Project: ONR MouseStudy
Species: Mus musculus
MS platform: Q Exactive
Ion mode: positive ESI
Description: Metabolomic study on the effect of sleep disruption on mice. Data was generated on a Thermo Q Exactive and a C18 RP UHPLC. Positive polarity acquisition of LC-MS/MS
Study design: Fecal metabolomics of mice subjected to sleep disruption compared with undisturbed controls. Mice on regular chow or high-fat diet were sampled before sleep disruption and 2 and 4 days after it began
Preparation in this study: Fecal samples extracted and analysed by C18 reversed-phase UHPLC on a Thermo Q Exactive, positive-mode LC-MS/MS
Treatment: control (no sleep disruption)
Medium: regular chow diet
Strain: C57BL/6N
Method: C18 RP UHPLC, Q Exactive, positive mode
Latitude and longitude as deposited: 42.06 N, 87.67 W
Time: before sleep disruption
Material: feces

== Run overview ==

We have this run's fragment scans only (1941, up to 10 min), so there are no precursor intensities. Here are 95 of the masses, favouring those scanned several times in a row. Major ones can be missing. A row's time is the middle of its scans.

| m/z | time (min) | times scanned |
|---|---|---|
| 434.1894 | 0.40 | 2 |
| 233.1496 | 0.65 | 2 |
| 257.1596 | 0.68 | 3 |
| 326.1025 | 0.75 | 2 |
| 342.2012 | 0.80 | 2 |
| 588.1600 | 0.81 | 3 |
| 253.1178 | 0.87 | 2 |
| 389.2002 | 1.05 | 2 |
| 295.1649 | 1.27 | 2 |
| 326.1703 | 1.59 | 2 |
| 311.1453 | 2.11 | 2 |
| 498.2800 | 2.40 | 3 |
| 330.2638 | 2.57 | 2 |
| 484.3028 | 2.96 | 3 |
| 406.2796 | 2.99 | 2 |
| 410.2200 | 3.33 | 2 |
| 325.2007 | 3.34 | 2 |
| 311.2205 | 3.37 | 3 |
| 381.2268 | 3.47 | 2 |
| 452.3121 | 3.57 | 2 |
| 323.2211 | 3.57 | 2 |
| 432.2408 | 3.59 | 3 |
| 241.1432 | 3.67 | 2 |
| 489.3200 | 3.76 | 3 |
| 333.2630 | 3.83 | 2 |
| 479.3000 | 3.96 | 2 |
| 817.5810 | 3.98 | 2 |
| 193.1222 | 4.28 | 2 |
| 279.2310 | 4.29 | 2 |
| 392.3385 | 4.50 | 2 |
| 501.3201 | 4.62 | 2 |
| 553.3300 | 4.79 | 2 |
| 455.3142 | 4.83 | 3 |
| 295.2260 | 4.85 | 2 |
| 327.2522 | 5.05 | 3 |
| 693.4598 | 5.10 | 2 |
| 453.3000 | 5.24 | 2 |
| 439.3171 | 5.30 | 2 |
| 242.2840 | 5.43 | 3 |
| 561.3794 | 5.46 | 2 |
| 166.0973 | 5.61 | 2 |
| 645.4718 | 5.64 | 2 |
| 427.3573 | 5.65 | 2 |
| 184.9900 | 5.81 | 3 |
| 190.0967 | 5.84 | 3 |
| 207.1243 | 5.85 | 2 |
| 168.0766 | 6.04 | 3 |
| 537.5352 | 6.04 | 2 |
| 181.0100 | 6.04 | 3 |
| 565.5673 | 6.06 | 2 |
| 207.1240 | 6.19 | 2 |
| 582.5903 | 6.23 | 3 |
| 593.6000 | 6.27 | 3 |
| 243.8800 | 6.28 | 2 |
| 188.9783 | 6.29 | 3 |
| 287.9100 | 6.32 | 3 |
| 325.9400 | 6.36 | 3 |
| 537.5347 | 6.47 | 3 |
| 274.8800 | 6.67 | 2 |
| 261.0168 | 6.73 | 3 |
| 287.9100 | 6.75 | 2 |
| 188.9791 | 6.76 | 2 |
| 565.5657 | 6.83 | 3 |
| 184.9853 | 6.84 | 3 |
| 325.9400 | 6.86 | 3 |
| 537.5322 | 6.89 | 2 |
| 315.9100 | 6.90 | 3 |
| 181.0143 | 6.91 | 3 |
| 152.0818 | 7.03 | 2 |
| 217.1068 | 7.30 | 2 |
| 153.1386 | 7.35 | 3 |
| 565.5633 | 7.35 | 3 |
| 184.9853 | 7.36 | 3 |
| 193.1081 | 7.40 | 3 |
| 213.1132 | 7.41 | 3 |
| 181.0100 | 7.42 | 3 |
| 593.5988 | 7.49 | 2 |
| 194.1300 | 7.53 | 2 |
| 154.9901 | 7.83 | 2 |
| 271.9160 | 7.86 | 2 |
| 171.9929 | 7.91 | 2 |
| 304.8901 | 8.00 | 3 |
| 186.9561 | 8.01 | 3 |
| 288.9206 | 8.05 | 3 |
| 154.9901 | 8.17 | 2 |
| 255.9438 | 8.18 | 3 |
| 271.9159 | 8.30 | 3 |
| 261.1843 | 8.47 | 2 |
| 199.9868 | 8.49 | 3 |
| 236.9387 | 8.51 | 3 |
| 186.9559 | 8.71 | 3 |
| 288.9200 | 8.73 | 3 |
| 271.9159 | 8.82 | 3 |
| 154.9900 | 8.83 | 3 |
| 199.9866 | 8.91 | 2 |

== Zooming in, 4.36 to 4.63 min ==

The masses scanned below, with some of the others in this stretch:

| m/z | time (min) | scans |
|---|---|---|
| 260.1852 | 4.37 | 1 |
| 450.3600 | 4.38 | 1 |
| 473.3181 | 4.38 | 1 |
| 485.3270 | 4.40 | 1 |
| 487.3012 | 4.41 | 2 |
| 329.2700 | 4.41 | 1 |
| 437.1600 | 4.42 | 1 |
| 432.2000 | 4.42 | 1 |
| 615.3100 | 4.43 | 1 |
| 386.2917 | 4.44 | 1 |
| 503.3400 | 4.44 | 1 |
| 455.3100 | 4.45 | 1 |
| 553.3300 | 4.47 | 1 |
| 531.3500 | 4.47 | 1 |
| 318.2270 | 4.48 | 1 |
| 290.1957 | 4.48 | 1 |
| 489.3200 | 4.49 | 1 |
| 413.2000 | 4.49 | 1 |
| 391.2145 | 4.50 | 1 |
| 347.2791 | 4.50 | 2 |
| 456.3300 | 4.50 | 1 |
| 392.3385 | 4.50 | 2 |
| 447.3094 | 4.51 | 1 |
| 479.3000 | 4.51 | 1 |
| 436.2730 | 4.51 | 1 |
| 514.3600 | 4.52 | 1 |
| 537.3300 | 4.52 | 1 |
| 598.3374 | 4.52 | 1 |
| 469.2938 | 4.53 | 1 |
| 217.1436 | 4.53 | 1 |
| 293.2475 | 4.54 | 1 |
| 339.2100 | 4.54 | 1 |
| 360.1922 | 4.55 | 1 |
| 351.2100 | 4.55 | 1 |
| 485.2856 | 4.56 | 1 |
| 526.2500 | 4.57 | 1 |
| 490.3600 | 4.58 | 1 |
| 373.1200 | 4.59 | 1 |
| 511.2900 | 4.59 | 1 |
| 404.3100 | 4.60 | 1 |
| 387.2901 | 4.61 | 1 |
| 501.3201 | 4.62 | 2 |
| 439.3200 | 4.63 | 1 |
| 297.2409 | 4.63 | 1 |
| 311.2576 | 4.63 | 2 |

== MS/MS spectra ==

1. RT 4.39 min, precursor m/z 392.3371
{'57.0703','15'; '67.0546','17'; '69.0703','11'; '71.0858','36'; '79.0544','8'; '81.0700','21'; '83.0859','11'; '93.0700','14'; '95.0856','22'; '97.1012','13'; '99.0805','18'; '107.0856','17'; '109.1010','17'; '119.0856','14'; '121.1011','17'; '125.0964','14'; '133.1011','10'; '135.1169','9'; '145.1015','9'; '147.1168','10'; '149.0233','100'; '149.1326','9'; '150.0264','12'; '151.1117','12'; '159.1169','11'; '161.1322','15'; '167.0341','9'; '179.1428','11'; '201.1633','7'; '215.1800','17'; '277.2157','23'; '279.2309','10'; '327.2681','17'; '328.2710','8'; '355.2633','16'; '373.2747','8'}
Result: Small ions: 161.1322 C12H17+, 159.1169 C12H15+, 149.1326 C11H17+, 147.1168 C11H15+, 145.1015 C11H13+, 135.1169 C10H15+, 119.0856 C9H11+, 109.1010 C8H13+, 107.0856 C8H11+, 97.1012 C7H13+, 95.0856 C7H11+, 93.0700 C7H9+, 83.0859 C6H11+, 81.0700 C6H9+, 79.0544 C6H7+, 71.0858 C5H11+, 69.0703 C5H9+, 67.0546 C5H7+, 57.0703 C4H9+. No formula scored well. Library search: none.

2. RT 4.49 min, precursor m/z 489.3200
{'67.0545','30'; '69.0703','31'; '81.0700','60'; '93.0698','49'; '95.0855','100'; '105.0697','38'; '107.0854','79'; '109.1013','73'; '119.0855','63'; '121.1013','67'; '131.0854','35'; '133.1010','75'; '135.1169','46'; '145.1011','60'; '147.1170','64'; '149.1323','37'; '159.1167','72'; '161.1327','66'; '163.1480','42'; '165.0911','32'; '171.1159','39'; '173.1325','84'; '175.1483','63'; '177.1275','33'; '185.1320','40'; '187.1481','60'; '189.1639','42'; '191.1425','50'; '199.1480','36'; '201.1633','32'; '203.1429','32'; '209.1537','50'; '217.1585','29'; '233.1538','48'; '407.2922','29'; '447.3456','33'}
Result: C29H45O6+; most likely C29H44O6 as [M+H]+. No structure assigned.
Annotated peaks:
  67.0545 = C5H7+
  69.0703 = C5H9+
  81.0700 = C6H9+
  93.0698 = C7H9+
  95.0855 = C7H11+
  105.0697 = C8H9+
  107.0854 = C8H11+
  109.1013 = C8H13+
  119.0855 = C9H11+
  131.0854 = C10H11+
  135.1169 = C10H15+
  145.1011 = C11H13+
  147.1170 = C11H15+
  149.1323 = C11H17+
  159.1167 = C12H15+
  161.1327 = C12H17+
  163.1480 = C12H19+
  165.0911 = C10H13O2+
  171.1159 = C13H15+
  173.1325 = C13H17+
  175.1483 = C13H19+
  177.1275 = C12H17O+
  185.1320 = C14H17+
  187.1481 = C14H19+
  189.1639 = C14H21+
  191.1425 = C13H19O+
  199.1480 = C15H19+
  201.1633 = C15H21+
  203.1429 = C14H19O+
  209.1537 = C13H21O2+
  217.1585 = C15H21O+
  233.1538 = C15H21O2+
  407.2922 = C28H39O2+
Chance of each structure for C29H44O6 [M+H]+:
  0.16 CC1(C)CCC2(C(=O)O)CCC3=C(CCC4C3(C)CCC3C4(C)CC(O)C(O)C3(C)C(=O)O)C2C1
  0.84 other

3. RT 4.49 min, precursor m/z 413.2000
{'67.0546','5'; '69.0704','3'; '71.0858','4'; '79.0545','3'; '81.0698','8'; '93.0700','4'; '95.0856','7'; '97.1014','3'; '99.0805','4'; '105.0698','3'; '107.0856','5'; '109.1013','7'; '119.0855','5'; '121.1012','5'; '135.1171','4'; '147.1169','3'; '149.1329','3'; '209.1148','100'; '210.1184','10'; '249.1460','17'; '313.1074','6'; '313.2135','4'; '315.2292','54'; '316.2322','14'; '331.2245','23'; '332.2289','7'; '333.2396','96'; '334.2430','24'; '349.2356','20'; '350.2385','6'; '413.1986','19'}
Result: C19H34NaO6S+; most likely C19H34O6S as [M+Na]+. No structure assigned.
Annotated peaks:
  67.0546 = C5H7+
  71.0858 = C5H11+
  81.0698 = C6H9+
  95.0856 = C7H11+
  107.0856 = C8H11+
  109.1013 = C8H13+
  119.0855 = C9H11+
  209.1148 = C10H18NaO3+
  249.1460 = C13H22NaO3+
  313.1074 = C13H22NaO5S+
  315.2292 = C19H32NaO2+ (loss of H2O4S)
  331.2245 = C19H32NaO3+ (loss of H2O3S)
  333.2396 = C19H34NaO3+ (loss of SO3)
  349.2356 = C19H34NaO4+ (loss of O2S)
  413.1986 = C19H34NaO6S+ (precursor)

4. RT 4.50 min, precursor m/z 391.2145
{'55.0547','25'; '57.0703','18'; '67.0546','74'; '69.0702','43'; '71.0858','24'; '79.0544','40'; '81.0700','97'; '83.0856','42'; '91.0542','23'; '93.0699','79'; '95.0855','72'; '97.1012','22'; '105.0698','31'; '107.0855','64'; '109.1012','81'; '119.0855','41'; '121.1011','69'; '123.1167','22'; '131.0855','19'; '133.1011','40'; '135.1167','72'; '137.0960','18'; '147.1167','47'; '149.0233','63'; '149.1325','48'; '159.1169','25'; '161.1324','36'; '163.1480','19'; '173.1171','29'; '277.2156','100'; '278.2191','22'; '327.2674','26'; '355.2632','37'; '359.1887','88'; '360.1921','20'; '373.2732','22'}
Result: Precursor loses CH4O to 359.1887. Small ions: 163.1480 C12H19+, 161.1324 C12H17+, 159.1169 C12H15+, 149.1325 C11H17+, 147.1167 C11H15+, 135.1167 C10H15+, 131.0855 C10H11+, 123.1167 C9H15+, 119.0855 C9H11+, 109.1012 C8H13+, 107.0855 C8H11+, 105.0698 C8H9+, 97.1012 C7H13+, 95.0855 C7H11+, 93.0699 C7H9+, 91.0542 C7H7+, 83.0856 C6H11+, 81.0700 C6H9+, 79.0544 C6H7+, 71.0858 C5H11+, 69.0702 C5H9+, 67.0546 C5H7+, 57.0703 C4H9+, 55.0547 C4H7+. Often a marker: 91.0542 (benzyl or tropylium); isomers are possible. Formula candidates: C21H32N2O3P+ 0.16; C22H32ClN2O2+ 0.10. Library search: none.

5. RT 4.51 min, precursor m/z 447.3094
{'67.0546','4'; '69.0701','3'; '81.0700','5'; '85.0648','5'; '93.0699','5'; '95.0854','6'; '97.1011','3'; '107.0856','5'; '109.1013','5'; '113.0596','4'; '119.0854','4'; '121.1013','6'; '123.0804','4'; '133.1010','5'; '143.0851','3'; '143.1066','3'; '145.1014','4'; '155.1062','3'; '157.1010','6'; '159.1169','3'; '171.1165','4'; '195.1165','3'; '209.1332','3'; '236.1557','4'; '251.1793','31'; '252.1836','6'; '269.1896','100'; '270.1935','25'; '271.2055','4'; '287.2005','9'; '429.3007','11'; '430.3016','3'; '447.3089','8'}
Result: C27H43O5+; most likely C27H42O5 as [M+H]+. No structure assigned. Likely class: Steroids and steroid derivatives.
Annotated peaks:
  67.0546 = C5H7+
  81.0700 = C6H9+
  85.0648 = C5H9O+
  93.0699 = C7H9+
  95.0854 = C7H11+
  107.0856 = C8H11+
  109.1013 = C8H13+
  113.0596 = C6H9O2+
  157.1010 = C12H13+
  269.1896 = C19H25O+
  271.2055 = C19H27O+
  287.2005 = C19H27O2+
  429.3007 = C27H41O4+ (loss of H2O)
  447.3089 = C27H43O5+ (precursor)

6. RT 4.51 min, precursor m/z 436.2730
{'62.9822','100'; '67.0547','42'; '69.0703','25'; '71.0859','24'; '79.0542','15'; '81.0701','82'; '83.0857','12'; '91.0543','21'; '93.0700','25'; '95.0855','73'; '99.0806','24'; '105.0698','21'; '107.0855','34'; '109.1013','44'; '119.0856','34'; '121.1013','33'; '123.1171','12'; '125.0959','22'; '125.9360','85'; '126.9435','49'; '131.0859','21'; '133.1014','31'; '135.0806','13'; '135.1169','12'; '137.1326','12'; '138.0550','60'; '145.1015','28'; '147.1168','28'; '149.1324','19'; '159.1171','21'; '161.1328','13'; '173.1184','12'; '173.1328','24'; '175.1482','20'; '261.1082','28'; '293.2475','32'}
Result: Small ions: 173.1328 C13H17+, 161.1328 C12H17+, 159.1171 C12H15+, 149.1324 C11H17+, 147.1168 C11H15+, 145.1015 C11H13+, 137.1326 C10H17+, 135.1169 C10H15+, 131.0859 C10H11+, 123.1171 C9H15+, 119.0856 C9H11+, 109.1013 C8H13+, 107.0855 C8H11+, 105.0698 C8H9+, 95.0855 C7H11+, 93.0700 C7H9+, 91.0543 C7H7+, 83.0857 C6H11+, 81.0701 C6H9+, 79.0542 C6H7+, 71.0859 C5H11+, 69.0703 C5H9+, 67.0547 C5H7+. Often a marker: 91.0543 (benzyl or tropylium); isomers are possible. No formula scored well. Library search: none.

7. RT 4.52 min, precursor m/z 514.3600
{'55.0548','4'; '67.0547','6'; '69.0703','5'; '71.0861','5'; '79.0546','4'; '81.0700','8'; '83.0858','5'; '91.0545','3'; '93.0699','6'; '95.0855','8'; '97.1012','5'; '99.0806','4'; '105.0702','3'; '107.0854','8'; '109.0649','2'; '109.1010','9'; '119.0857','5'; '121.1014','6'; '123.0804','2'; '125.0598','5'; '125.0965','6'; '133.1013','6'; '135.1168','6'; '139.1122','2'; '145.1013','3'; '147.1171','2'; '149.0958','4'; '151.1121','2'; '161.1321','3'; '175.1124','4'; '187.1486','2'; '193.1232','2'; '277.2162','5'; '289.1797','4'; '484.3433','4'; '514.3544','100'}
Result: Small ions: 161.1321 C12H17+, 147.1171 C11H15+, 145.1013 C11H13+, 135.1168 C10H15+, 119.0857 C9H11+, 109.1010 C8H13+, 107.0854 C8H11+, 105.0702 C8H9+, 97.1012 C7H13+, 95.0855 C7H11+, 93.0699 C7H9+, 91.0545 C7H7+, 83.0858 C6H11+, 81.0700 C6H9+, 79.0546 C6H7+, 71.0861 C5H11+, 69.0703 C5H9+, 67.0547 C5H7+, 55.0548 C4H7+. Often a marker: 91.0545 (benzyl or tropylium); isomers are possible. No formula scored well. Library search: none.

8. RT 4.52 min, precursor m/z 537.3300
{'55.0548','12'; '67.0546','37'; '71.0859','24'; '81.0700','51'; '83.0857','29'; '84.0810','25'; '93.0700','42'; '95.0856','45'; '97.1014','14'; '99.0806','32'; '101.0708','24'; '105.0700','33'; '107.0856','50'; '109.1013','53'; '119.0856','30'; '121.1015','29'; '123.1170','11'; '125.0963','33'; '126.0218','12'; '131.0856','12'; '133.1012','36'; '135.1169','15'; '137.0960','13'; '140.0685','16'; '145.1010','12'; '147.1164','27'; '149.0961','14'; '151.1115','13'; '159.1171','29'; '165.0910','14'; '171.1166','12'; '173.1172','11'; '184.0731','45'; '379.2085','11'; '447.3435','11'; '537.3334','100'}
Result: Small ions: 171.1166 C13H15+, 159.1171 C12H15+, 145.1010 C11H13+, 135.1169 C10H15+, 131.0856 C10H11+, 123.1170 C9H15+, 119.0856 C9H11+, 109.1013 C8H13+, 107.0856 C8H11+, 105.0700 C8H9+, 101.0708 C4H9N2O+, 97.1014 C7H13+, 95.0856 C7H11+, 93.0700 C7H9+, 84.0810 C5H10N+, 83.0857 C6H11+, 81.0700 C6H9+, 71.0859 C5H11+, 67.0546 C5H7+, 55.0548 C4H7+. Often a marker: 84.0810 (lysine or pipecolate immonium); isomers are possible. No formula scored well. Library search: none.

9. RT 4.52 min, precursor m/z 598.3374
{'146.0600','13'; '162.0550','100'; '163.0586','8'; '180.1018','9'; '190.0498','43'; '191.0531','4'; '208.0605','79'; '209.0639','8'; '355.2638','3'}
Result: Formula candidates: C31H52NO8S+ 0.12. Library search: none.

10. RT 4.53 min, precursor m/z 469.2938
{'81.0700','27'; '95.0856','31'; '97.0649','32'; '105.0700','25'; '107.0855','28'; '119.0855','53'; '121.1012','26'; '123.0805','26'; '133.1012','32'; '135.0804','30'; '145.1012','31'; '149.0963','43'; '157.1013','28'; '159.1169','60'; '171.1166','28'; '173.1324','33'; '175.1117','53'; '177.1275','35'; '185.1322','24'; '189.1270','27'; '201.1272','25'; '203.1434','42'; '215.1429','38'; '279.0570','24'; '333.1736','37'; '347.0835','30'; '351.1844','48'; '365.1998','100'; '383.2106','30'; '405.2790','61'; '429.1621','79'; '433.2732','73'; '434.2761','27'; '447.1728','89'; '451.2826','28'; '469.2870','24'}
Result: Elutes with scan 5, and together they fit one molecule, C27H42O5, as [M+H]+ there and [M+Na]+ here. So this ion is probably C27H42NaO5+.
Annotated peaks:
  81.0700 = C6H9+
  95.0856 = C7H11+
  97.0649 = C6H9O+
  105.0700 = C8H9+
  107.0855 = C8H11+
  119.0855 = C9H11+
  123.0805 = C8H11O+
  135.0804 = C9H11O+
  145.1012 = C11H13+
  149.0963 = C10H13O+
  157.1013 = C12H13+
  159.1169 = C12H15+
  171.1166 = C13H15+
  173.1324 = C13H17+
  175.1117 = C12H15O+
  177.1275 = C12H17O+
  185.1322 = C14H17+
  189.1270 = C13H17O+
  201.1272 = C14H17O+
  203.1434 = C14H19O+
  215.1429 = C15H19O+
  405.2790 = C26H38NaO2+ (loss of CH2O2 + H2O)
  451.2826 = C27H40NaO4+ (loss of H2O)
  469.2870 = C27H42NaO5+ (precursor)

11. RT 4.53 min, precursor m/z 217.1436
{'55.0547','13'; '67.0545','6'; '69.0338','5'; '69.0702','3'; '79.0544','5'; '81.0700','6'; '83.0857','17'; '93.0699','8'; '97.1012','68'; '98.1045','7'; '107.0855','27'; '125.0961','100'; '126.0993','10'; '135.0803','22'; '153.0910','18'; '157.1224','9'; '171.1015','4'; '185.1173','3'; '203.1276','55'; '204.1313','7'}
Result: Likely Dimethyl azelate, COC(=O)CCCCCCCC(=O)OC (C11H20O4, [M+H]+).
Annotated peaks:
  55.0547 = C4H7+
  67.0545 = C5H7+
  69.0338 = C4H5O+
  79.0544 = C6H7+
  81.0700 = C6H9+
  83.0857 = C6H11+
  93.0699 = C7H9+
  97.1012 = C7H13+
  107.0855 = C8H11+
  125.0961 = C8H13O+ (loss of C3H8O3)
  135.0803 = C9H11O+
  153.0910 = C9H13O2+
  157.1224 = C9H17O2+ (piece *CCCCCCCC(=O)OC)
  203.1276 = C10H19O4+ (loss of CH2)
Chance of each structure for C11H20O4 [M+H]+:
  0.71 Dimethyl azelate, COC(=O)CCCCCCCC(=O)OC
  0.04 10-Methoxy-10-oxodecanoic acid, COC(=O)CCCCCCCCC(=O)O
  0.25 other

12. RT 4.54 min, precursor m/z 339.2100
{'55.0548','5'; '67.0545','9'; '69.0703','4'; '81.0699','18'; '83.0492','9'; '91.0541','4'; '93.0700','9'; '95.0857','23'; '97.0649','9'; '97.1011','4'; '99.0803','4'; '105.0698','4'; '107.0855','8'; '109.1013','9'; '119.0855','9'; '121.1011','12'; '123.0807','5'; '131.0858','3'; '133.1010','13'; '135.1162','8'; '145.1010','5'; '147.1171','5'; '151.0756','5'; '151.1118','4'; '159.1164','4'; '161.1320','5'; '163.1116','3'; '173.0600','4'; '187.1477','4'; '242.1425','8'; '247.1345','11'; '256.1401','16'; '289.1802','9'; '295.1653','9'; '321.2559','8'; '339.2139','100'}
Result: Small ions: 161.1320 C12H17+, 159.1164 C12H15+, 147.1171 C11H15+, 145.1010 C11H13+, 131.0858 C10H11+, 119.0855 C9H11+, 109.1013 C8H13+, 107.0855 C8H11+, 105.0698 C8H9+, 97.1011 C7H13+, 95.0857 C7H11+, 93.0700 C7H9+, 91.0541 C7H7+, 81.0699 C6H9+, 69.0703 C5H9+, 67.0545 C5H7+, 55.0548 C4H7+. Often a marker: 91.0541 (benzyl or tropylium); isomers are possible. No formula scored well. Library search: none.

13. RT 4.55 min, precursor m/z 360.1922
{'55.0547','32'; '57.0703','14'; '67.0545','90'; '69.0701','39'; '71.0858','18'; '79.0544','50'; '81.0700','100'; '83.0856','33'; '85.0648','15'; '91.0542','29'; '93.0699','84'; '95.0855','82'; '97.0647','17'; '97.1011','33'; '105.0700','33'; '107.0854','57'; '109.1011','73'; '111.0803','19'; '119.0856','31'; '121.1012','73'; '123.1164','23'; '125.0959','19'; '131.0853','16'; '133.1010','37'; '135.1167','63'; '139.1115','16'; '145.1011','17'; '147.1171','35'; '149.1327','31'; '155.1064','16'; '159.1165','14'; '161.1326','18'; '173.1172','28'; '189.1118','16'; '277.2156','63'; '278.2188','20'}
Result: Small ions: 161.1326 C12H17+, 159.1165 C12H15+, 149.1327 C11H17+, 147.1171 C11H15+, 145.1011 C11H13+, 135.1167 C10H15+, 131.0853 C10H11+, 123.1164 C9H15+, 119.0856 C9H11+, 109.1011 C8H13+, 107.0854 C8H11+, 105.0700 C8H9+, 97.1011 C7H13+, 95.0855 C7H11+, 93.0699 C7H9+, 91.0542 C7H7+, 83.0856 C6H11+, 81.0700 C6H9+, 79.0544 C6H7+, 71.0858 C5H11+, 69.0701 C5H9+, 67.0545 C5H7+, 57.0703 C4H9+, 55.0547 C4H7+. Often a marker: 91.0542 (benzyl or tropylium); isomers are possible. Formula candidates: C19H26N3O4+ 0.41. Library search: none.

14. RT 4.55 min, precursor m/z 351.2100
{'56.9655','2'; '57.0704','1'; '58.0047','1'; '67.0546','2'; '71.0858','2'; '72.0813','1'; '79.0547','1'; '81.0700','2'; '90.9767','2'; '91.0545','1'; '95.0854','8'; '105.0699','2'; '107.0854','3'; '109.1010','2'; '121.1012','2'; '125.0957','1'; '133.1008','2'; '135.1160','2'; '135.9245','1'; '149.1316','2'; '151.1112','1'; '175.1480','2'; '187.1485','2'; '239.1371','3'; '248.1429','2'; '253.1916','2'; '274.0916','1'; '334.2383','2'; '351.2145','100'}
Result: Small ions: 109.1010 C8H13+, 107.0854 C8H11+, 105.0699 C8H9+, 95.0854 C7H11+, 91.0545 C7H7+, 81.0700 C6H9+, 79.0547 C6H7+, 72.0813 C4H10N+, 71.0858 C5H11+, 67.0546 C5H7+, 57.0704 C4H9+. Often a marker: 91.0545 (benzyl or tropylium); isomers are possible. No formula scored well. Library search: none.

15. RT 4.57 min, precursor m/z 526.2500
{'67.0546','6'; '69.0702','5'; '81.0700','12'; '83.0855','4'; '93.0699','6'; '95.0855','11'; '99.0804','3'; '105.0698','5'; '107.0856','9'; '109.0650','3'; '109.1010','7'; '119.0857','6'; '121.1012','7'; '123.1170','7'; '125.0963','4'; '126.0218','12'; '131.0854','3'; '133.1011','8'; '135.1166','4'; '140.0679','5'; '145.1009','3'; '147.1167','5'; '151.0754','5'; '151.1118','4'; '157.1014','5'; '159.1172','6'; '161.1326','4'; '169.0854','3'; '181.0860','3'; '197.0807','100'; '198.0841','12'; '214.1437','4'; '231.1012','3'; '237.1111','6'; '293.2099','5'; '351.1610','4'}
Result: Tentative composition C26H40NO8S+. A better scan would help confirm this.
Annotated peaks:
  67.0546 = C5H7+
  69.0702 = C5H9+
  81.0700 = C6H9+
  83.0855 = C6H11+
  93.0699 = C7H9+
  95.0855 = C7H11+
  105.0698 = C8H9+
  107.0856 = C8H11+
  109.1010 = C8H13+
  119.0857 = C9H11+
  123.1170 = C9H15+
  126.0218 = C2H8NO3S+
  147.1167 = C11H15+
  151.0754 = C9H11O2+
  157.1014 = C12H13+
  159.1172 = C12H15+
  161.1326 = C12H17+
  197.0807 = C10H13O4+
  214.1437 = C11H20NO3+
  237.1111 = C13H17O4+
  293.2099 = C18H29O3+
  351.1610 = C19H27O4S+
Chance of each structure for C26H39NO8S [M+H]+:
  0.10 COc1c(O)c(C)c(CC=C(C)CCC=C(C)CCC=C(C)C(=O)NCCS(=O)(=O)O)c(O)c1OC (in silico)
  0.90 other

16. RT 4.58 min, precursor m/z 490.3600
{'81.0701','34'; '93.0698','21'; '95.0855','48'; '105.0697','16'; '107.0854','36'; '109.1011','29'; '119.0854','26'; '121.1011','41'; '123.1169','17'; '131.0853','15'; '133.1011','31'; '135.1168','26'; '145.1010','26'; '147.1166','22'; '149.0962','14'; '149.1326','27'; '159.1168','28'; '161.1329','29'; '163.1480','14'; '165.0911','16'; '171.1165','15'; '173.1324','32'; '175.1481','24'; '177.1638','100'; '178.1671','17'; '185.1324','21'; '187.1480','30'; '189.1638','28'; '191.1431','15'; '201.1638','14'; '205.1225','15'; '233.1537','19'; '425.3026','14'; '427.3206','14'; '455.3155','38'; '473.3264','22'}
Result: Small ions: 173.1324 C13H17+, 163.1480 C12H19+, 161.1329 C12H17+, 159.1168 C12H15+, 149.1326 C11H17+, 147.1166 C11H15+, 145.1010 C11H13+, 135.1168 C10H15+, 131.0853 C10H11+, 123.1169 C9H15+, 119.0854 C9H11+, 109.1011 C8H13+, 107.0854 C8H11+, 105.0697 C8H9+, 95.0855 C7H11+, 93.0698 C7H9+, 81.0701 C6H9+. No formula scored well. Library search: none.

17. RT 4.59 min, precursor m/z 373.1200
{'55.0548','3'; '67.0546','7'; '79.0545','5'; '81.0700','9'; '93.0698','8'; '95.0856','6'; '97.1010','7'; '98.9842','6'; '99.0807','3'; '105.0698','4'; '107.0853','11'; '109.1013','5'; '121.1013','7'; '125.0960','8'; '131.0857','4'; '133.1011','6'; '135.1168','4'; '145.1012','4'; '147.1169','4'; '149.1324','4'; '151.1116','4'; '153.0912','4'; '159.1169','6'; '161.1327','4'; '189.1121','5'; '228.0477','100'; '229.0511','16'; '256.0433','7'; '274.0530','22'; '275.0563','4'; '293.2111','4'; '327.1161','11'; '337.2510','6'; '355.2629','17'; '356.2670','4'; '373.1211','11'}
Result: C19H21N2O4S+; most likely C19H20N2O4S as [M+H]+. No structure assigned.
Annotated peaks:
  67.0546 = C5H7+
  79.0545 = C6H7+
  81.0700 = C6H9+
  93.0698 = C7H9+
  95.0856 = C7H11+
  97.1010 = C7H13+
  105.0698 = C8H9+
  107.0853 = C8H11+
  109.1013 = C8H13+
  125.0960 = C8H13O+
  131.0857 = C10H11+
  151.1116 = C10H15O+
  159.1169 = C12H15+
  228.0477 = C13H10NOS+
  256.0433 = C14H10NO2S+
  274.0530 = C14H12NO3S+ (loss of C5H9NO)
  327.1161 = C18H19N2O2S+ (loss of CH2O2)
  373.1211 = C19H21N2O4S+ (precursor)
Chance of each structure for C19H20N2O4S [M+H]+:
  0.19 CC(C(=O)NC(C(=O)O)C(C)C)c1ccc2oc(-c3cccs3)nc2c1 (in silico)
  0.81 other

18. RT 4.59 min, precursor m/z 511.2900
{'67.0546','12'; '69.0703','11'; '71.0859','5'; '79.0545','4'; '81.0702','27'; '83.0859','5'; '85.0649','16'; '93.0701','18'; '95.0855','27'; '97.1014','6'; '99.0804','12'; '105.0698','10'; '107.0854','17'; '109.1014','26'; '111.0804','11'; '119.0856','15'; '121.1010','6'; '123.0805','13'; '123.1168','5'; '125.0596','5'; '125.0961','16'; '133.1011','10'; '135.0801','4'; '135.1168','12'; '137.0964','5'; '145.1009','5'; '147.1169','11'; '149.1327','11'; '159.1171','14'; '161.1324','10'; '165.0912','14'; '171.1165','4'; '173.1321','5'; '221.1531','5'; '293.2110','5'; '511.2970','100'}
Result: Small ions: 161.1324 C12H17+, 159.1171 C12H15+, 149.1327 C11H17+, 147.1169 C11H15+, 145.1009 C11H13+, 135.1168 C10H15+, 123.1168 C9H15+, 119.0856 C9H11+, 109.1014 C8H13+, 107.0854 C8H11+, 105.0698 C8H9+, 97.1014 C7H13+, 95.0855 C7H11+, 93.0701 C7H9+, 83.0859 C6H11+, 81.0702 C6H9+, 79.0545 C6H7+, 71.0859 C5H11+, 69.0703 C5H9+, 67.0546 C5H7+. Formula candidates: C27H43O9+ 0.35. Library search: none.

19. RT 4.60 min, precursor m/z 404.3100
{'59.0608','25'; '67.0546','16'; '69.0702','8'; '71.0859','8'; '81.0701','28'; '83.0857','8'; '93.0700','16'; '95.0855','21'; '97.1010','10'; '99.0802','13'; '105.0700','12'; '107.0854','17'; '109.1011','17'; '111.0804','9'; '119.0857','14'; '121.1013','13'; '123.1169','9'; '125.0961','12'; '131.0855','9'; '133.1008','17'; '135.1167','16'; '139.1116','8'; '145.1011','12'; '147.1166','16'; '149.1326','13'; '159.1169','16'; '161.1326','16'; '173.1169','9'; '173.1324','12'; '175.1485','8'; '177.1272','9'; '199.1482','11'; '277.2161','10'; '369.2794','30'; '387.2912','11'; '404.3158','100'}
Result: Small ions: 173.1324 C13H17+, 161.1326 C12H17+, 159.1169 C12H15+, 149.1326 C11H17+, 147.1166 C11H15+, 145.1011 C11H13+, 135.1167 C10H15+, 131.0855 C10H11+, 123.1169 C9H15+, 119.0857 C9H11+, 109.1011 C8H13+, 107.0854 C8H11+, 105.0700 C8H9+, 97.1010 C7H13+, 95.0855 C7H11+, 93.0700 C7H9+, 83.0857 C6H11+, 81.0701 C6H9+, 71.0859 C5H11+, 69.0702 C5H9+, 67.0546 C5H7+, 59.0608 C2H7N2+. No formula scored well. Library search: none.

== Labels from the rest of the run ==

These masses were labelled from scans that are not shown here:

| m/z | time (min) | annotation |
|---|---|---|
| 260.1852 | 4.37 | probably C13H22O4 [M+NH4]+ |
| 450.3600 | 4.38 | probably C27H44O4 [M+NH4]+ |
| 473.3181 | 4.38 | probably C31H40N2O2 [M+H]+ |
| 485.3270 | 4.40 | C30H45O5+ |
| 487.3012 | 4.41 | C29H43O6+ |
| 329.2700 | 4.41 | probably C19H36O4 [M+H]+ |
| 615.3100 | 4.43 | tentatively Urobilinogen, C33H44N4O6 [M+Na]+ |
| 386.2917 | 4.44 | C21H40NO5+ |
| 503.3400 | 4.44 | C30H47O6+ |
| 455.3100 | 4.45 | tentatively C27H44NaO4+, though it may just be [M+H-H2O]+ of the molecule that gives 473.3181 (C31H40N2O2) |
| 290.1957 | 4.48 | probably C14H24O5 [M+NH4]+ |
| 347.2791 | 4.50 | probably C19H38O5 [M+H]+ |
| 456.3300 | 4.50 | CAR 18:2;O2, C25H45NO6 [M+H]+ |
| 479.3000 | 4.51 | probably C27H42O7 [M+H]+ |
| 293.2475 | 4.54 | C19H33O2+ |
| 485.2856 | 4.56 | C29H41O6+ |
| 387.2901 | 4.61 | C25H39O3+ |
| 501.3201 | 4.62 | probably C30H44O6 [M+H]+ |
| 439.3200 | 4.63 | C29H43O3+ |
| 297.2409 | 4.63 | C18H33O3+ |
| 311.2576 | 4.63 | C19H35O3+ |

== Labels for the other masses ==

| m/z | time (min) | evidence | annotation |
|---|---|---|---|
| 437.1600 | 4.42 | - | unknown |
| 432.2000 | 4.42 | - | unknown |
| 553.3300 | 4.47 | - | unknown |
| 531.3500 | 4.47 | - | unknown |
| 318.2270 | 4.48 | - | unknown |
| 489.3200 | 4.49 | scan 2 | probably C29H44O6 [M+H]+ |
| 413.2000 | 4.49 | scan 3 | probably C19H34O6S [M+Na]+ |
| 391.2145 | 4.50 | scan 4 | unknown |
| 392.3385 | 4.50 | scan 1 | unknown |
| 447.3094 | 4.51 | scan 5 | probably C27H42O5 [M+H]+ |
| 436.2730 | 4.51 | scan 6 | unknown |
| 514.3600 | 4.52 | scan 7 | unknown |
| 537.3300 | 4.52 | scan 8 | unknown |
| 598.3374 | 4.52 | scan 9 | unknown |
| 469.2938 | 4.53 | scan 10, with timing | probably [M+Na]+ of the molecule that gives 447.3094 (C27H42O5) |
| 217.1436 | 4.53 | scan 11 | likely Dimethyl azelate, C11H20O4 [M+H]+ |
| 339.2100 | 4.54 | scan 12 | unknown |
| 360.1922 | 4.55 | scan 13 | unknown |
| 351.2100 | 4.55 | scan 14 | unknown |
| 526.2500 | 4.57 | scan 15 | tentatively C26H40NO8S+ |
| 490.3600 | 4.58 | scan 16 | unknown |
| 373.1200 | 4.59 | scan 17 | probably C19H20N2O4S [M+H]+ |
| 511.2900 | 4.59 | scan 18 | unknown |
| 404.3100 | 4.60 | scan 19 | unknown |

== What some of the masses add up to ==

- At 4.51 min, 2 masses probably come from one molecule, C27H42O5: 447.3094 [M+H]+ and 469.2938 [M+Na]+.